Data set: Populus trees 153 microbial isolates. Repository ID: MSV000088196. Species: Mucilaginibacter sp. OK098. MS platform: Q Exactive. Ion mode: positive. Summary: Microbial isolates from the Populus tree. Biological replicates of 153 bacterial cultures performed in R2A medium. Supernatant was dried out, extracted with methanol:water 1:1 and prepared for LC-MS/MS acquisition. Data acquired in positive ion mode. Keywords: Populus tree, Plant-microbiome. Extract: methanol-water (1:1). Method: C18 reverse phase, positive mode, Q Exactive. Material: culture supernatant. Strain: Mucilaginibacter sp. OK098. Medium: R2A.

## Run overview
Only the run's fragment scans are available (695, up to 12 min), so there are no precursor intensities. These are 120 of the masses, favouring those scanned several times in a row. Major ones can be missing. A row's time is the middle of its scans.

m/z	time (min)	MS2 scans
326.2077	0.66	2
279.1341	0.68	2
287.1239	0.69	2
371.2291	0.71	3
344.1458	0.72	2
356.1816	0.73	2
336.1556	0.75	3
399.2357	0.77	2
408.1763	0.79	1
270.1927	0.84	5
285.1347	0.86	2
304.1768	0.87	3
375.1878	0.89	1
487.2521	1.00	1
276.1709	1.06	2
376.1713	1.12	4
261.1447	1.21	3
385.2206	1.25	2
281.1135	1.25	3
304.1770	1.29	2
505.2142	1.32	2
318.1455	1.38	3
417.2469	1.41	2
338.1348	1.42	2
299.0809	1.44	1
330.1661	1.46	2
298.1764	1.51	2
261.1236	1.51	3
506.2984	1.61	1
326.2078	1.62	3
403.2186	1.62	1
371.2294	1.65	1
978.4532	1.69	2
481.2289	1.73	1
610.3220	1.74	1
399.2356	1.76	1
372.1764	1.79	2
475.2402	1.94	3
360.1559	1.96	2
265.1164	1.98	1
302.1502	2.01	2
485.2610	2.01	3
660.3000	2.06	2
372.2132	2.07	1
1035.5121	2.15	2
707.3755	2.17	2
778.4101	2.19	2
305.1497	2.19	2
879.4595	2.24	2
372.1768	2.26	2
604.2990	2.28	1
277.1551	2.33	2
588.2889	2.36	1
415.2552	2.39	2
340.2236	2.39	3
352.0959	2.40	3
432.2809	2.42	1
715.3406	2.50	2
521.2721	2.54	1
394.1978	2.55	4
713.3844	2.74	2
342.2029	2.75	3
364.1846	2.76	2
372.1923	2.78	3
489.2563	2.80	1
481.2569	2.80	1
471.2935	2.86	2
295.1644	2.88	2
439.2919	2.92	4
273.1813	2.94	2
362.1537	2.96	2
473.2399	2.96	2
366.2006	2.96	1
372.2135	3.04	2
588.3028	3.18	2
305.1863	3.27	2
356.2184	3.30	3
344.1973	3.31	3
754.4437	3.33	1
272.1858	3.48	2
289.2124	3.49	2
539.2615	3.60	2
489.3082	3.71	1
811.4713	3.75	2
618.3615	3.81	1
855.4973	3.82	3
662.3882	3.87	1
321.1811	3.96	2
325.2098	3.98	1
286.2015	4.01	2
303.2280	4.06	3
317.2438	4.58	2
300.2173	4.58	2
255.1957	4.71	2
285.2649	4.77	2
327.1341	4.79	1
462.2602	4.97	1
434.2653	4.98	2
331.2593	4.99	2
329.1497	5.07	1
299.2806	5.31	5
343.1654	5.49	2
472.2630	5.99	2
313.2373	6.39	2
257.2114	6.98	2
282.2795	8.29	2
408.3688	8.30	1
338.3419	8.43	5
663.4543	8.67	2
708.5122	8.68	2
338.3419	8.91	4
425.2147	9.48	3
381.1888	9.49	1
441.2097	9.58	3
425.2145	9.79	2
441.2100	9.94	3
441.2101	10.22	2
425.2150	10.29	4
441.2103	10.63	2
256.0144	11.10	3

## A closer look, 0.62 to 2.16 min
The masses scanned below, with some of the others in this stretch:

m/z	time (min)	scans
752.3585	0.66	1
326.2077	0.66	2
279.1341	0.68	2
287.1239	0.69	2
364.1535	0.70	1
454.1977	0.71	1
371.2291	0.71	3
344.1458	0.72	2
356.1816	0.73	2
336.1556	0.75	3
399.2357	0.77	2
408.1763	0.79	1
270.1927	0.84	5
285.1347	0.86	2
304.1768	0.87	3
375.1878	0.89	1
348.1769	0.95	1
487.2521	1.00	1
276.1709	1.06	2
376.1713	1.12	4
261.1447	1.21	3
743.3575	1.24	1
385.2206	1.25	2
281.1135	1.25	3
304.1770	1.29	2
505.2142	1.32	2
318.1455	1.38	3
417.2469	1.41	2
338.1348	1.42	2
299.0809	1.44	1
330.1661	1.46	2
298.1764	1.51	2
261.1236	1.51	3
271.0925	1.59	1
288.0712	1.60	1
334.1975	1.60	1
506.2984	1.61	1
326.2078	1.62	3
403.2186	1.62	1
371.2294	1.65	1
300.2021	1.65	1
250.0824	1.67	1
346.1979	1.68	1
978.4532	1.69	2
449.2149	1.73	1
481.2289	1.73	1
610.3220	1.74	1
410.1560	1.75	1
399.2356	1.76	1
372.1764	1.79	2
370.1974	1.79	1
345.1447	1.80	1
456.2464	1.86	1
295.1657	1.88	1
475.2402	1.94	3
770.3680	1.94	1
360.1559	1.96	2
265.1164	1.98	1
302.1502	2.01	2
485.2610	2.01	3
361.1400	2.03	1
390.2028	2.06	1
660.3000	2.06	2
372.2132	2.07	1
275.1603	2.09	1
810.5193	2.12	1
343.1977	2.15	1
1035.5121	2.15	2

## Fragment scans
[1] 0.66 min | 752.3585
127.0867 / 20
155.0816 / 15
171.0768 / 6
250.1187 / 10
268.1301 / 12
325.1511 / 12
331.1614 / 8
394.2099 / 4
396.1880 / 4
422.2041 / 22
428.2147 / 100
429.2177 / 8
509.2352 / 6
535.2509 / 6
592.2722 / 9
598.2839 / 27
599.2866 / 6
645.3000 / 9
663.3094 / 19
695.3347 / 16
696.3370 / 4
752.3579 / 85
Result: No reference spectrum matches. Formula candidates: C34H55N3NaO14+ 0.51. Top candidate: [M+Na]+ of C34H55N3O14. Under C34H55N3NaO14+: peaks explained: 695.3347 C32H52N2NaO13+, 663.3094 C31H48N2NaO12+, 331.1614 C12H27O10+, 250.1187 C12H16N3O3+, 171.0768 C7H11N2O3+, 155.0816 C7H11N2O2+, 127.0867 C6H11N2O+.

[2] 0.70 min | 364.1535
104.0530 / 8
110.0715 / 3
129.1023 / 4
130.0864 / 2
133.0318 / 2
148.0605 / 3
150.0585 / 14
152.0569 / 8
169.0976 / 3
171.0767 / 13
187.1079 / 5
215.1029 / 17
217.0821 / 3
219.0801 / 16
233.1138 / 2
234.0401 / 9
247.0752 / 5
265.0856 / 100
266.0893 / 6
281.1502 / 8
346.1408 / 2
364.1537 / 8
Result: Likely formula C14H25N3O6S ([M+H]+, ion C14H26N3O6S+).
Possible structures for C14H25N3O6S [M+H]+ (probability): Val-Met-Asp, CSCCC(NC(=O)C(N)C(C)C)C(=O)NC(CC(=O)O)C(=O)O (0.10); Val-Asp-Met, CSCCC(NC(=O)C(CC(=O)O)NC(=O)C(N)C(C)C)C(=O)O (0.09); something else (0.81)
Annotated peaks: 104.0530 = C4H10NS+; 150.0585 = C5H12NO2S+; 171.0767 = C7H11N2O3+; 187.1079 = C8H15N2O3+; 215.1029 = C9H15N2O4+; 219.0801 = C8H15N2O3S+; 247.0752 = C9H15N2O4S+; 265.0856 = C9H17N2O5S+ (loss of C5H9NO); 281.1502 = C14H21N2O4+; 364.1537 = C14H26N3O6S+ (precursor)

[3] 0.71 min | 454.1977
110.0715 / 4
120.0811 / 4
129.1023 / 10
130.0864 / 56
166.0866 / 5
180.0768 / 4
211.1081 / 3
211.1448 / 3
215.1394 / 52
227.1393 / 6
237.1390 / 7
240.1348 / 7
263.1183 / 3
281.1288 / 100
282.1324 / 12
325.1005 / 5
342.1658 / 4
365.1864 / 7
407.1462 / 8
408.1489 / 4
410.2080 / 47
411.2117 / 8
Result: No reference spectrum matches. Formula candidates: C24H28N3O6+ 0.54. Top candidate: [M+H]+ of C24H27N3O6. Under C24H28N3O6+: assigned ions: 410.2080 C23H28N3O4+, 365.1864 C22H25N2O3+, 281.1288 C17H17N2O2+, 240.1348 C11H18N3O3+, 237.1390 C16H17N2+, 227.1393 C11H19N2O3+, 215.1394 C10H19N2O3+, 166.0866 C9H12NO2+, 130.0864 C6H12NO2+, 129.1023 C6H13N2O+, 120.0811 C8H10N+. Losses from the precursor: CO2 to 410.2080.

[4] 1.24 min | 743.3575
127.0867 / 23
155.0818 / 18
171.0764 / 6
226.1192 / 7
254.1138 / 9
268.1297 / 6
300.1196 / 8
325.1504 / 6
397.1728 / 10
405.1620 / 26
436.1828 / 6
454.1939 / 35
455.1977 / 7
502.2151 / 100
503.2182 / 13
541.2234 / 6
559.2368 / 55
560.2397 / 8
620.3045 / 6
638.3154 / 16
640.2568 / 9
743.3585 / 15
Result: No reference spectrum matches. No confident formula. By mass alone: 171.0764 C7H11N2O3+, 155.0818 C7H11N2O2+, 127.0867 C6H11N2O+.

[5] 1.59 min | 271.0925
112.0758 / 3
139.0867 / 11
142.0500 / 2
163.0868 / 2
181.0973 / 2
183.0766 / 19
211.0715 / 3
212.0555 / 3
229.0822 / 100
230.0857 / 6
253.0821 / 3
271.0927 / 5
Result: Ion formula C11H15N2O6+; adduct and structure open. Likely class: Carboxylic acids and derivatives.
Annotated peaks: 139.0867 = C7H11N2O+; 183.0766 = C8H11N2O3+ (loss of C3H4O3); 229.0822 = C9H13N2O5+ (loss of C2H2O); 271.0927 = C11H15N2O6+ (precursor)

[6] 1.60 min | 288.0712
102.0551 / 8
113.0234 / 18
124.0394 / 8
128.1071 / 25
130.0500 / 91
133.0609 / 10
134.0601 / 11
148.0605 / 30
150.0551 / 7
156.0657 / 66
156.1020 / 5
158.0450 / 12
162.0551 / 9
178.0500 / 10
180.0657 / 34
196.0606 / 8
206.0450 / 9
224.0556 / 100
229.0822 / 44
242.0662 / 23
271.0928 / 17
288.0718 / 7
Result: Likely formula C11H13NO8 ([M+H]+, ion C11H14NO8+). Likely class: Carboxylic acids and derivatives.
Annotated peaks: 102.0551 = C4H8NO2+; 113.0234 = C5H5O3+; 124.0394 = C6H6NO2+; 130.0500 = C5H8NO3+; 134.0601 = C8H8NO+; 148.0605 = C5H10NO4+; 150.0551 = C8H8NO2+; 156.0657 = C7H10NO3+; 156.1020 = C8H14NO2+; 158.0450 = C6H8NO4+; 162.0551 = C9H8NO2+; 178.0500 = C9H8NO3+; 180.0657 = C9H10NO3+; 196.0606 = C9H10NO4+ (loss of C2H4O4); 206.0450 = C10H8NO4+; 224.0556 = C10H10NO5+ (loss of CH2O2 + H2O); 242.0662 = C10H12NO6+ (loss of CH2O2); 288.0718 = C11H14NO8+ (precursor)

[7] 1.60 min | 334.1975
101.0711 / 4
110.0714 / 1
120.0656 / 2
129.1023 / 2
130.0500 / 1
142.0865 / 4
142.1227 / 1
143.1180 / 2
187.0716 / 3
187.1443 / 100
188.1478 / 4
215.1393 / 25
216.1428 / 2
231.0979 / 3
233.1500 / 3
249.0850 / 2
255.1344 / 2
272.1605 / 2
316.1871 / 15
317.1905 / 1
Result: Likely formula C14H27N3O6 ([M+H]+, ion C14H28N3O6+).
Possible structures for C14H27N3O6 [M+H]+ (probability): Thr-Leu-Thr, CC(C)CC(NC(=O)C(N)C(C)O)C(=O)NC(C(=O)O)C(C)O (0.19); Thr-Ile-Thr, CCC(C)C(NC(=O)C(N)C(C)O)C(=O)NC(C(=O)O)C(C)O (0.11); something else (0.70)
Annotated peaks: 101.0711 = C4H9N2O+; 187.1443 = C9H19N2O2+; 215.1393 = C10H19N2O3+; 316.1871 = C14H26N3O5+ (loss of H2O)

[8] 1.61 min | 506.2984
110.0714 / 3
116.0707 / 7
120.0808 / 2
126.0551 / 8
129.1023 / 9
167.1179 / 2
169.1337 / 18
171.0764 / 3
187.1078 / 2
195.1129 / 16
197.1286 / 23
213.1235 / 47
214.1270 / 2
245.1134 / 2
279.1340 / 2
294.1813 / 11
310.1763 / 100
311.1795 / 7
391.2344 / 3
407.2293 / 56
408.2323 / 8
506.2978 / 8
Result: Likely formula C25H39N5O6 ([M+H]+, ion C25H40N5O6+). Likely class: Polypeptides.
Possible structures for C25H39N5O6 [M+H]+ (probability): CC(C)C(N)C(=O)N1CCCC1C(=O)N1CCCC1C(=O)N1CCCC1C(=O)N1CCCC1C(=O)O (in silico) (0.20); something else (0.80)
Annotated peaks: 116.0707 = C5H10NO2+; 126.0551 = C6H8NO2+; 129.1023 = C6H13N2O+; 169.1337 = C9H17N2O+; 195.1129 = C10H15N2O2+; 197.1286 = C10H17N2O2+; 213.1235 = C10H17N2O3+; 294.1813 = C15H24N3O3+; 310.1763 = C15H24N3O4+; 407.2293 = C20H31N4O5+ (loss of C5H9NO); 506.2978 = C25H40N5O6+ (precursor)

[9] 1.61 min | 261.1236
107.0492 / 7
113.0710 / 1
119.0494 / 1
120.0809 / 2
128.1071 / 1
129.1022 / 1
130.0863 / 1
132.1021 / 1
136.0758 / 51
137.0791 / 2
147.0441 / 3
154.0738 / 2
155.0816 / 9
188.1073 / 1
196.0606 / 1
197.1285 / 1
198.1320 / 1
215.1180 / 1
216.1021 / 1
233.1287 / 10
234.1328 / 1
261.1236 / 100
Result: Tentative: cyclo(tyrosyl-prolyl) (C14H16N2O3, [M+H]+), O=C1C(Cc2ccc(O)cc2)N=C(O)C2CCCN12, or a close isomer. Belongs to Organic acids and derivatives / Carboxylic acids and derivatives.
Annotated peaks: 107.0492 = C7H7O+; 113.0710 = C5H9N2O+; 119.0494 = C8H7O+; 136.0758 = C8H10NO+; 147.0441 = C9H7O2+; 155.0816 = C7H11N2O2+; 188.1073 = C12H14NO+ (loss of C2H3NO2); 233.1287 = C13H17N2O2+ (loss of CO); 261.1236 = C14H17N2O3+ (precursor)

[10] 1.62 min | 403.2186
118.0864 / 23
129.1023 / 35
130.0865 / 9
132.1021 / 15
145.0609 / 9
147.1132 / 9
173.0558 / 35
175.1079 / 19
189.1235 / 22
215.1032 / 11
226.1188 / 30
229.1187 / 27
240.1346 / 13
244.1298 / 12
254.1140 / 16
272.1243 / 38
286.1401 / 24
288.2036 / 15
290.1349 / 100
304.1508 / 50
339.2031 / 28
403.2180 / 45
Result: Likely formula C17H30N4O7 ([M+H]+, ion C17H31N4O7+). Likely class: Polypeptides.
Annotated peaks: 118.0864 = C5H12NO2+; 129.1023 = C6H13N2O+; 130.0865 = C6H12NO2+; 132.1021 = C6H14NO2+; 145.0609 = C5H9N2O3+; 147.1132 = C6H15N2O2+; 173.0558 = C6H9N2O4+; 175.1079 = C7H15N2O3+; 189.1235 = C8H17N2O3+; 215.1032 = C9H15N2O4+; 226.1188 = C10H16N3O3+; 229.1187 = C10H17N2O4+; 240.1346 = C11H18N3O3+; 244.1298 = C10H18N3O4+; 254.1140 = C11H16N3O4+; 272.1243 = C11H18N3O5+; 286.1401 = C12H20N3O5+; 290.1349 = C11H20N3O6+; 304.1508 = C12H22N3O6+ (loss of C5H9NO); 339.2031 = C16H27N4O4+ (loss of CH2O2 + H2O); 403.2180 = C17H31N4O7+ (precursor)

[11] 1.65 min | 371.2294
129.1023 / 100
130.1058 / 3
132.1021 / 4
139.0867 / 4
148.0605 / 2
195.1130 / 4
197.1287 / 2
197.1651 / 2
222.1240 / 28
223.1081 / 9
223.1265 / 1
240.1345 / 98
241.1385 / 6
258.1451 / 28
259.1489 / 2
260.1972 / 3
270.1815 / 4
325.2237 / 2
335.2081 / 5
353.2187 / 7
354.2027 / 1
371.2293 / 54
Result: Ion formula C17H31N4O5+; adduct and structure open.
Annotated peaks: 129.1023 = C6H13N2O+; 132.1021 = C6H14NO2+; 139.0867 = C7H11N2O+; 222.1240 = C11H16N3O2+; 223.1081 = C11H15N2O3+; 240.1345 = C11H18N3O3+; 258.1451 = C11H20N3O4+; 335.2081 = C17H27N4O3+ (loss of 2 H2O); 353.2187 = C17H29N4O4+ (loss of H2O); 371.2293 = C17H31N4O5+ (precursor)

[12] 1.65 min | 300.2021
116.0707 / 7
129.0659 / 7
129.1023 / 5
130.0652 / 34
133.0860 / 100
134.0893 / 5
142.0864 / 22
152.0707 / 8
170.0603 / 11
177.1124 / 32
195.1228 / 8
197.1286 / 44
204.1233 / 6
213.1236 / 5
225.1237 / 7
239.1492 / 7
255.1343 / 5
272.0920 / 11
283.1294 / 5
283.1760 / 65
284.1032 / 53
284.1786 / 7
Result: Ion formula C12H30NO7+; adduct and structure open.
Annotated peaks: 133.0860 = C6H13O3+; 152.0707 = C8H10NO2+; 195.1228 = C8H19O5+; 204.1233 = C9H18NO4+; 239.1492 = C10H23O6+ (loss of C2H7NO); 283.1760 = C12H27O7+ (loss of NH3)

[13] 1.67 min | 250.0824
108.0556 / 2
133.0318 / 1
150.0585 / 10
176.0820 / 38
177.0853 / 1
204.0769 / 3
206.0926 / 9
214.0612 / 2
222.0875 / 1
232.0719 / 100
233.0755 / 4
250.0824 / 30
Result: Likely formula C11H11N3O4 ([M+H]+, ion C11H12N3O4+).
Annotated peaks: 176.0820 = C9H10N3O+ (loss of C2H2O3); 206.0926 = C10H12N3O2+ (loss of CO2); 232.0719 = C11H10N3O3+ (loss of H2O); 250.0824 = C11H12N3O4+ (precursor)

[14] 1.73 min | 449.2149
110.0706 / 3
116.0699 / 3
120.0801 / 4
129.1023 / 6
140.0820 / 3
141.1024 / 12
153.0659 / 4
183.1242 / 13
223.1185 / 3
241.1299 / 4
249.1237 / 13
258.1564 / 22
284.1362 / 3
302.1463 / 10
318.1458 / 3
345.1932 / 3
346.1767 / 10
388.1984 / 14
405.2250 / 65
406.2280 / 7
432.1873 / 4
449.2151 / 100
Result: Likely formula C20H28N6O6 ([M+H]+, ion C20H29N6O6+).
Annotated peaks: 110.0706 = C5H8N3+; 116.0699 = C5H10NO2+; 120.0801 = C8H10N+; 129.1023 = C6H13N2O+; 140.0820 = C6H10N3O+; 141.1024 = C7H13N2O+; 153.0659 = C7H9N2O2+; 183.1242 = C8H15N4O+; 241.1299 = C10H17N4O3+; 249.1237 = C13H17N2O3+; 258.1564 = C10H20N5O3+; 284.1362 = C11H18N5O4+; 302.1463 = C11H20N5O5+; 318.1458 = C16H20N3O4+; 345.1932 = C18H25N4O3+; 346.1767 = C18H24N3O4+; 388.1984 = C19H26N5O4+ (loss of CH3NO2); 405.2250 = C19H29N6O4+ (loss of CO2); 432.1873 = C20H26N5O6+ (loss of NH3); 449.2151 = C20H29N6O6+ (precursor)

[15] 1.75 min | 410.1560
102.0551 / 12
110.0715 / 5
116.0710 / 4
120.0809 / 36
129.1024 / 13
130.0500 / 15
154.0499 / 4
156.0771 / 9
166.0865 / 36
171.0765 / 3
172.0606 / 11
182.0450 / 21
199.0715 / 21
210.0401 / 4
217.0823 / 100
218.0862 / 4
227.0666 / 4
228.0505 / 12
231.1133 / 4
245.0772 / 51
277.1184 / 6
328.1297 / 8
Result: Likely formula C18H23N3O8 ([M+H]+, ion C18H24N3O8+).
Possible structures for C18H23N3O8 [M+H]+ (probability): Asp-Glu-Phe, NC(CC(=O)O)C(=O)NC(CCC(=O)O)C(=O)NC(Cc1ccccc1)C(=O)O (0.46); something else (0.54)
Annotated peaks: 102.0551 = C4H8NO2+; 110.0715 = C5H8N3+; 120.0809 = C8H10N+; 129.1024 = C6H13N2O+; 130.0500 = C5H8NO3+; 156.0771 = C6H10N3O2+; 166.0865 = C9H12NO2+; 172.0606 = C7H10NO4+; 182.0450 = C8H8NO4+; 199.0715 = C8H11N2O4+; 210.0401 = C9H8NO5+; 217.0823 = C8H13N2O5+; 228.0505 = C9H10NO6+; 231.1133 = C13H15N2O2+; 245.0772 = C9H13N2O6+; 277.1184 = C14H17N2O4+; 328.1297 = C17H18N3O4+

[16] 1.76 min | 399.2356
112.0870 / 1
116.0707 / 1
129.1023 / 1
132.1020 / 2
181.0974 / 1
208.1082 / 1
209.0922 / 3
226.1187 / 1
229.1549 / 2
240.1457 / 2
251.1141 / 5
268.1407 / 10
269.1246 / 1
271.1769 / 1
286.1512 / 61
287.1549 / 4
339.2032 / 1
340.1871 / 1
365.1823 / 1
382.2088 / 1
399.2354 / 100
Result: Likely formula C17H30N6O5 ([M+H]+, ion C17H31N6O5+).
Annotated peaks: 209.0922 = C10H13N2O3+; 251.1141 = C11H15N4O3+; 268.1407 = C11H18N5O3+; 286.1512 = C11H20N5O4+; 399.2354 = C17H31N6O5+ (precursor)

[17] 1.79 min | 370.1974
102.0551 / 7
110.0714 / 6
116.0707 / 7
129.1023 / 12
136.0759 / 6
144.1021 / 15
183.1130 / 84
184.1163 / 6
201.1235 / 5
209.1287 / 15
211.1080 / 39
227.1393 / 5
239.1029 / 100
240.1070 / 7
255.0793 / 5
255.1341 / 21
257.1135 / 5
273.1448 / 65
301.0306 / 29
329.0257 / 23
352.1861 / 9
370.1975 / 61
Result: Likely formula C17H27N3O6 ([M+H]+, ion C17H28N3O6+).
Annotated peaks: 102.0551 = C4H8NO2+; 110.0714 = C5H8N3+; 116.0707 = C5H10NO2+; 129.1023 = C6H13N2O+; 136.0759 = C8H10NO+; 144.1021 = C7H14NO2+; 183.1130 = C9H15N2O2+; 201.1235 = C9H17N2O3+; 209.1287 = C11H17N2O2+; 211.1080 = C10H15N2O3+; 227.1393 = C11H19N2O3+; 239.1029 = C11H15N2O4+; 255.1341 = C12H19N2O4+; 257.1135 = C11H17N2O5+; 273.1448 = C12H21N2O5+ (loss of C5H7NO); 352.1861 = C17H26N3O5+ (loss of H2O); 370.1975 = C17H28N3O6+ (precursor)

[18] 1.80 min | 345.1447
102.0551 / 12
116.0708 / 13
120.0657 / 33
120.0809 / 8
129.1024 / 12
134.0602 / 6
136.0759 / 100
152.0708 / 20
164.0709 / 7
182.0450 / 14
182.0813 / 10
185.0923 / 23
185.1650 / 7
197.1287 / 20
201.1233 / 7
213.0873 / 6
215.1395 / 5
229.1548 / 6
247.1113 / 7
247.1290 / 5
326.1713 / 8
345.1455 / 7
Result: Likely Tyr-Tyr, NC(Cc1ccc(O)cc1)C(=O)NC(Cc1ccc(O)cc1)C(=O)O or a close isomer (C18H20N2O5, [M+H]+). Likely class: Carboxylic acids and derivatives.
Possible structures for C18H20N2O5 [M+H]+ (probability): Tyr-Tyr, NC(Cc1ccc(O)cc1)C(=O)NC(Cc1ccc(O)cc1)C(=O)O (0.32); NC(Cc1ccccc1)C(=O)NC(Cc1ccc(O)c(O)c1)C(=O)O (0.05); NC(Cc1ccc(O)cc1)C(=O)OC(=O)C(N)Cc1ccc(O)cc1 (0.03); NC(Cc1ccc(OC(=O)C(N)Cc2ccc(O)cc2)cc1)C(=O)O (0.03); something else (0.57)
Annotated peaks: 102.0551 = C4H8NO2+; 116.0708 = C5H10NO2+; 120.0657 = C4H10NO3+; 120.0809 = C8H10N+; 129.1024 = C6H13N2O+; 134.0602 = C8H8NO+; 136.0759 = C8H10NO+; 152.0708 = C8H10NO2+; 164.0709 = C9H10NO2+; 182.0450 = C8H8NO4+; 182.0813 = C9H12NO3+; 185.0923 = C8H13N2O3+; 197.1287 = C10H17N2O2+; 213.0873 = C9H13N2O4+; 345.1455 = C18H21N2O5+ (precursor)

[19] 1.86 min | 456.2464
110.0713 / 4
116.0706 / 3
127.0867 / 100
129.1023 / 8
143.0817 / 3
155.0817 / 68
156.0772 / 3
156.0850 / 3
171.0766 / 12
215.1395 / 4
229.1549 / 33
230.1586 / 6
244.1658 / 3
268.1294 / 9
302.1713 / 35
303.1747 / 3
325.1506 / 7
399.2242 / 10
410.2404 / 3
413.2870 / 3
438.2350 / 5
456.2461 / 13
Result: Likely formula C20H33N5O7 ([M+H]+, ion C20H34N5O7+).
Annotated peaks: 127.0867 = C6H11N2O+; 129.1023 = C6H13N2O+; 155.0817 = C7H11N2O2+; 171.0766 = C7H11N2O3+; 215.1395 = C10H19N2O3+; 229.1549 = C11H21N2O3+; 268.1294 = C12H18N3O4+; 302.1713 = C13H24N3O5+; 325.1506 = C14H21N4O5+; 399.2242 = C18H31N4O6+ (loss of C2H3NO); 438.2350 = C20H32N5O6+ (loss of H2O); 456.2461 = C20H34N5O7+ (precursor)

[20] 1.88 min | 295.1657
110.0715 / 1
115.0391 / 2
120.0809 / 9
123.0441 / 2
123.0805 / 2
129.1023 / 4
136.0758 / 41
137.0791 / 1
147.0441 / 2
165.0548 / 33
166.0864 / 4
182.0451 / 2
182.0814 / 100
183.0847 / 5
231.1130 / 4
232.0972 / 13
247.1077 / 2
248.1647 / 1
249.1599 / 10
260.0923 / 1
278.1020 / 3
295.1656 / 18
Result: Likely formula C15H22N2O4 ([M+H]+, ion C15H23N2O4+). Likely class: Carboxylic acids and derivatives.
Possible structures for C15H22N2O4 [M+H]+ (probability): H-Leu-Tyr-OH, CC(C)CC(N)C(=O)NC(Cc1ccc(O)cc1)C(=O)O (0.08); Ile-Tyr, CCC(C)C(N)C(=O)NC(Cc1ccc(O)cc1)C(=O)O (0.07); 2-(6-aminohexanoylamino)-3-(4-hydroxyphenyl)propanoic acid, NCCCCCC(=O)NC(Cc1ccc(O)cc1)C(=O)O (0.05); something else (0.80)
Annotated peaks: 120.0809 = C8H10N+; 129.1023 = C6H13N2O+; 136.0758 = C8H10NO+; 165.0548 = C9H9O3+; 166.0864 = C9H12NO2+; 182.0814 = C9H12NO3+; 232.0972 = C13H14NO3+; 249.1599 = C14H21N2O2+ (loss of CH2O2); 295.1656 = C15H23N2O4+ (precursor)

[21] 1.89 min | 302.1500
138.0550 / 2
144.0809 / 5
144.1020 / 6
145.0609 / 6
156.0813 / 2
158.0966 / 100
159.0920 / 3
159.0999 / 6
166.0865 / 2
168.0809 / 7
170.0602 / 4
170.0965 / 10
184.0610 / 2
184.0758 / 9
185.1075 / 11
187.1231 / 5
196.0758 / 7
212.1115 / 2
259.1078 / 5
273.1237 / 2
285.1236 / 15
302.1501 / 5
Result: Likely formula C16H19N3O3 ([M+H]+, ion C16H20N3O3+).
Possible structures for C16H19N3O3 [M+H]+ (probability): CC(NC(=O)C1Cc2c([nH]c3ccccc23)C(C)N1)C(=O)O (in silico) (0.16); something else (0.84)
Annotated peaks: 144.0809 = C10H10N+; 144.1020 = C7H14NO2+; 145.0609 = C5H9N2O3+; 158.0966 = C11H12N+; 168.0809 = C12H10N+; 170.0602 = C11H8NO+; 170.0965 = C12H12N+; 184.0758 = C12H10NO+; 185.1075 = C12H13N2+; 187.1231 = C12H15N2+; 196.0758 = C13H10NO+; 259.1078 = C14H15N2O3+ (loss of C2H5N); 285.1236 = C16H17N2O3+ (loss of NH3); 302.1501 = C16H20N3O3+ (precursor)

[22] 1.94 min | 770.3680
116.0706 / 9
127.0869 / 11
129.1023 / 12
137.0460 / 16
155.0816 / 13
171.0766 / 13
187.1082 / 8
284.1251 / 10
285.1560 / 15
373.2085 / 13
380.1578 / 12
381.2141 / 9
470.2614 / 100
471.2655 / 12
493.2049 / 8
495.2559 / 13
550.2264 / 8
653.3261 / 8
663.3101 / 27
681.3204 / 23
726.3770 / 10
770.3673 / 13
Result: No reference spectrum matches. No confident formula. Losses from the precursor: CO2 to 726.3770. By mass alone: 171.0766 C7H11N2O3+, 155.0816 C7H11N2O2+, 137.0460 C5H5N4O+, 129.1023 C6H13N2O+, 127.0869 C6H11N2O+, 116.0706 C5H10NO2+.

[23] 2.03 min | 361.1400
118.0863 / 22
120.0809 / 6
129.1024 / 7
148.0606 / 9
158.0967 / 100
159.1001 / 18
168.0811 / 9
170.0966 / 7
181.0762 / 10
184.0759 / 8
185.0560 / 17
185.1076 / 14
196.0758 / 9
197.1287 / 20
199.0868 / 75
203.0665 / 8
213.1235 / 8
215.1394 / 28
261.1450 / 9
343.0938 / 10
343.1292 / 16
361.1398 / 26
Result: Likely formula C18H20N2O6 ([M+H]+, ion C18H21N2O6+).
Annotated peaks: 118.0863 = C5H12NO2+; 120.0809 = C8H10N+; 129.1024 = C6H13N2O+; 148.0606 = C5H10NO4+; 158.0967 = C11H12N+; 168.0811 = C12H10N+; 170.0966 = C12H12N+; 181.0762 = C12H9N2+; 184.0759 = C12H10NO+; 185.0560 = C7H9N2O4+; 185.1076 = C12H13N2+; 196.0758 = C13H10NO+; 197.1287 = C10H17N2O2+; 199.0868 = C12H11N2O+; 203.0665 = C7H11N2O5+; 213.1235 = C10H17N2O3+; 343.1292 = C18H19N2O5+ (loss of H2O); 361.1398 = C18H21N2O6+ (precursor)

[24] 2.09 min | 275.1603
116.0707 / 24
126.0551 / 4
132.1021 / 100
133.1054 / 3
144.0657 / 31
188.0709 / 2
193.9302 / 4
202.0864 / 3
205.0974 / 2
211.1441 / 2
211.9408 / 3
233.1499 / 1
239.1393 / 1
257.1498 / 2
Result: Likely formula C12H22N2O5 ([M+H]+, ion C12H23N2O5+). Likely class: Carboxylic acids and derivatives.
Annotated peaks: 116.0707 = C5H10NO2+; 132.1021 = C6H14NO2+; 144.0657 = C6H10NO3+

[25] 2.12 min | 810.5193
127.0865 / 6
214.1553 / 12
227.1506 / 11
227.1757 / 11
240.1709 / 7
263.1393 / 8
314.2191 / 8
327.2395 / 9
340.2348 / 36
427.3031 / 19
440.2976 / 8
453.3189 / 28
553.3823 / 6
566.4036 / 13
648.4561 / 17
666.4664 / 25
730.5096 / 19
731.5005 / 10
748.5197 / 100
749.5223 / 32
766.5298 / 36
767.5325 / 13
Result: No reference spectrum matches. No confident formula. Losses from the precursor: CO2 to 766.5298. By mass alone: 127.0865 C6H11N2O+.

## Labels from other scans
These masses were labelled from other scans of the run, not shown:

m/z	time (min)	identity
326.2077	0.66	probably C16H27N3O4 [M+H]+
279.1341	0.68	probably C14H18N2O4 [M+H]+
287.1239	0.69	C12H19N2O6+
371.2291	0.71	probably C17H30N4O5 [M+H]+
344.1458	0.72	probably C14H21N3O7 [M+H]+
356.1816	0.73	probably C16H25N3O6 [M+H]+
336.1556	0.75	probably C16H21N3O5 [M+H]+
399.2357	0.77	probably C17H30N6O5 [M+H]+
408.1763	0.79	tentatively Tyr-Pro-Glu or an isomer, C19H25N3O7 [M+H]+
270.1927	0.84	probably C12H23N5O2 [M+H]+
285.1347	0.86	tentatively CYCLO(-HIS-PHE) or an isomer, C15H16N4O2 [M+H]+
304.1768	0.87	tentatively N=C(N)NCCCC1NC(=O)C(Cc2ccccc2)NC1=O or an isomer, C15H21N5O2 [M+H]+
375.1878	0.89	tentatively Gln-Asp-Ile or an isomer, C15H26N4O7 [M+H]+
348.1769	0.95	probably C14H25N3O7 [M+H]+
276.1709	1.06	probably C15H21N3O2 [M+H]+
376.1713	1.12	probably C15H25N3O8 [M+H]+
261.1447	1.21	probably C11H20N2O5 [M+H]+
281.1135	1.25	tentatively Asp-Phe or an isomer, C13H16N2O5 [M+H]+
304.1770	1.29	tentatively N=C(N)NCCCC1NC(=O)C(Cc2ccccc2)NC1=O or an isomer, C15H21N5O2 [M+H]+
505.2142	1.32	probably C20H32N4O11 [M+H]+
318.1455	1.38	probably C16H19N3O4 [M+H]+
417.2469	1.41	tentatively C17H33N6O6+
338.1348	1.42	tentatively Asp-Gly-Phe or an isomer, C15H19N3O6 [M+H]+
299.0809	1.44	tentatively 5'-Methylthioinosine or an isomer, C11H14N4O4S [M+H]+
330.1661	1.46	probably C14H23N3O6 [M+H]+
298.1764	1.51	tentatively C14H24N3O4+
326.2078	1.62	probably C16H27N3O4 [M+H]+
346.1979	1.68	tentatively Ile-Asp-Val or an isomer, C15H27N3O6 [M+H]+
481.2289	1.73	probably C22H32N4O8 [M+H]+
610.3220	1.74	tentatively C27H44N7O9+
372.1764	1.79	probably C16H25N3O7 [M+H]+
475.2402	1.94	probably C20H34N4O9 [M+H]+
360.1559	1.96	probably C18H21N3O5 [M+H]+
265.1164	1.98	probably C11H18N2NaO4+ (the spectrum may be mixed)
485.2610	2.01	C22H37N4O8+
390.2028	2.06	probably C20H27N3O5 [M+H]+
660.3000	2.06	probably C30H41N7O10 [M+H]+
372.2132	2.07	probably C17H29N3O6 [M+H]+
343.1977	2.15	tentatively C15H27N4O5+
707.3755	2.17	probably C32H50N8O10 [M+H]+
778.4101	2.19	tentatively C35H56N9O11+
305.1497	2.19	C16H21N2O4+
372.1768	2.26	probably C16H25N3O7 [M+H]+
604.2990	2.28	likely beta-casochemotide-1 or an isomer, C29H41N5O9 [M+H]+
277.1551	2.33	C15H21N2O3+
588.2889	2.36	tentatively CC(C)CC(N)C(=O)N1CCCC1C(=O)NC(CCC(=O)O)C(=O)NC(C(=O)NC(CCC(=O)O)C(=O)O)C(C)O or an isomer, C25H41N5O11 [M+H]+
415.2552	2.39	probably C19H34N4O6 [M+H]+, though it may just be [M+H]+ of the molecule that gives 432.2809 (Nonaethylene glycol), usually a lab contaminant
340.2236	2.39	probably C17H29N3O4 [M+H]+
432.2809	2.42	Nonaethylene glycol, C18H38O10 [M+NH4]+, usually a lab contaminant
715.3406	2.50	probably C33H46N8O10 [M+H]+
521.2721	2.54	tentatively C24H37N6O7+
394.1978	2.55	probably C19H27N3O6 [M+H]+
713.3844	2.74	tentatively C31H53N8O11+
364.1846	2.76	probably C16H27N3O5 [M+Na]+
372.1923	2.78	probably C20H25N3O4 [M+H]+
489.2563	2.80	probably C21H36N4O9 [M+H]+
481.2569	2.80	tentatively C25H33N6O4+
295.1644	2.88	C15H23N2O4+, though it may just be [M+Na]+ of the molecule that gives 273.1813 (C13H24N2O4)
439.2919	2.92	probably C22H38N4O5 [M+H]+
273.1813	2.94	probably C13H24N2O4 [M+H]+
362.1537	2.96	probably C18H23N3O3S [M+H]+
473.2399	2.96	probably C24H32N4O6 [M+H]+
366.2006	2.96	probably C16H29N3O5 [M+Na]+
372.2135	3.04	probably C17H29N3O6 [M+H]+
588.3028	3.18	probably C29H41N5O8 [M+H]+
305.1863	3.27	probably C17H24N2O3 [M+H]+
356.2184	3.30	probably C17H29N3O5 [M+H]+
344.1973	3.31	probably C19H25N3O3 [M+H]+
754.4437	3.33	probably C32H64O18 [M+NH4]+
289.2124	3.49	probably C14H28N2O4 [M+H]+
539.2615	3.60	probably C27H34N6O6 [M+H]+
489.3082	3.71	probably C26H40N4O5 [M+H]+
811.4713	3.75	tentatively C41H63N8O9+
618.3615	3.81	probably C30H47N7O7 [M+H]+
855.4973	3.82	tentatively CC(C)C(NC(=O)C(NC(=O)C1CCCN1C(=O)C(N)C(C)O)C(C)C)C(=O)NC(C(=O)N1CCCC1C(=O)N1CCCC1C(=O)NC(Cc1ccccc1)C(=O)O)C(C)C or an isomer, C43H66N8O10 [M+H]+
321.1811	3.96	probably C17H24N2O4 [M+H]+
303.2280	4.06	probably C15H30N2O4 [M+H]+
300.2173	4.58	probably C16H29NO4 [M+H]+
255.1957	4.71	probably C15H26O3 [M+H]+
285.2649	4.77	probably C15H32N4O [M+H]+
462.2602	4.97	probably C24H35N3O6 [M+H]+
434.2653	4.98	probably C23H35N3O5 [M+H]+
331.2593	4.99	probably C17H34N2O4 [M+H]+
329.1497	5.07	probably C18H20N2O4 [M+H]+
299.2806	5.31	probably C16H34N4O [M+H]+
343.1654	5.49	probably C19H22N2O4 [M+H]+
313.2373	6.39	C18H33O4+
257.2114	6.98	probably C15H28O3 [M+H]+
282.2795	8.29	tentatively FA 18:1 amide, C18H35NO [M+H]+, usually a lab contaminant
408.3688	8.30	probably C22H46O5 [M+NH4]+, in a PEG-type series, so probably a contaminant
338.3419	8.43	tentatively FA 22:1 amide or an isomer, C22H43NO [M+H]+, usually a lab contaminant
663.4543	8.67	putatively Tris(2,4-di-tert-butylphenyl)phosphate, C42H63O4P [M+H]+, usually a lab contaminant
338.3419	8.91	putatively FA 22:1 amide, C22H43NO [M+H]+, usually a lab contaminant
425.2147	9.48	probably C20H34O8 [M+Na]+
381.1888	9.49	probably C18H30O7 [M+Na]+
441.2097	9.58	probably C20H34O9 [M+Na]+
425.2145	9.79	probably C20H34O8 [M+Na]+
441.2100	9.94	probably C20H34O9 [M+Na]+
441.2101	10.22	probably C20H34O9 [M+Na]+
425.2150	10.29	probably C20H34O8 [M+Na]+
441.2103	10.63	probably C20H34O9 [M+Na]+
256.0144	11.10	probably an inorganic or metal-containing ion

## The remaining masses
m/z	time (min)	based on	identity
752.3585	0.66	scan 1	unlabelled
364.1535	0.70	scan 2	probably C14H25N3O6S [M+H]+
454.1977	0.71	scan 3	unlabelled
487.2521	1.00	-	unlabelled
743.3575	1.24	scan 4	unlabelled
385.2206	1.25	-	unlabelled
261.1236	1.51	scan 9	tentatively cyclo(tyrosyl-prolyl) or an isomer, C14H16N2O3 [M+H]+
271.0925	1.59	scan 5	C11H15N2O6+
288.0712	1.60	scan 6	probably C11H13NO8 [M+H]+
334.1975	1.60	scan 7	probably C14H27N3O6 [M+H]+
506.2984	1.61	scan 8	probably C25H39N5O6 [M+H]+
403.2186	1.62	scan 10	probably C17H30N4O7 [M+H]+
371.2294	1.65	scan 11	C17H31N4O5+
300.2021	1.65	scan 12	C12H30NO7+
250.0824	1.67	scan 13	probably C11H11N3O4 [M+H]+
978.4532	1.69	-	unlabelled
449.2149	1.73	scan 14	probably C20H28N6O6 [M+H]+
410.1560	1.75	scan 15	probably C18H23N3O8 [M+H]+
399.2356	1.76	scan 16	probably C17H30N6O5 [M+H]+
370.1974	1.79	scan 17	probably C17H27N3O6 [M+H]+
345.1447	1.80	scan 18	likely Tyr-Tyr or an isomer, C18H20N2O5 [M+H]+
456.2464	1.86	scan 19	probably C20H33N5O7 [M+H]+
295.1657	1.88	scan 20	probably C15H22N2O4 [M+H]+
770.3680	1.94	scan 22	unlabelled
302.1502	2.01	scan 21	probably C16H19N3O3 [M+H]+
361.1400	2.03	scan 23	probably C18H20N2O6 [M+H]+
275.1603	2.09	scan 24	probably C12H22N2O5 [M+H]+
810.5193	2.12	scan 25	unlabelled
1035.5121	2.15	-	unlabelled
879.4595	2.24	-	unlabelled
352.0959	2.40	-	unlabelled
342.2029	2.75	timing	probably [M+H]+ of the molecule that gives 364.1846 (C16H27N3O5)
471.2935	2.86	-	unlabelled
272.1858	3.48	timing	probably [M+H-NH3]+ of the molecule that gives 289.2124 (C14H28N2O4)
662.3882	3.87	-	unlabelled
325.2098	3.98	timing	probably [M+Na]+ of the molecule that gives 303.2280 (C15H30N2O4)
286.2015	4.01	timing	probably [M+H-NH3]+ of the molecule that gives 303.2280 (C15H30N2O4)
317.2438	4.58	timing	probably [M+NH4]+ of the molecule that gives 300.2173 (C16H29NO4)
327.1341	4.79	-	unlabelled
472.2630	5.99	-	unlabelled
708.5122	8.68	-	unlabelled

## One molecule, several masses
- At 2.76 min, 2 masses probably come from one molecule, C16H27N3O5: 364.1846 [M+Na]+ and 342.2029 [M+H]+.
- At 3.49 min, 2 masses probably come from one molecule, C14H28N2O4: 289.2124 [M+H]+ and 272.1858 [M+H-NH3]+.
- At 4.06 min, 3 masses probably come from one molecule, C15H30N2O4: 303.2280 [M+H]+, 325.2098 [M+Na]+ and 286.2015 [M+H-NH3]+.
- At 4.58 min, 2 masses probably come from one molecule, C16H29NO4: 300.2173 [M+H]+ and 317.2438 [M+NH4]+.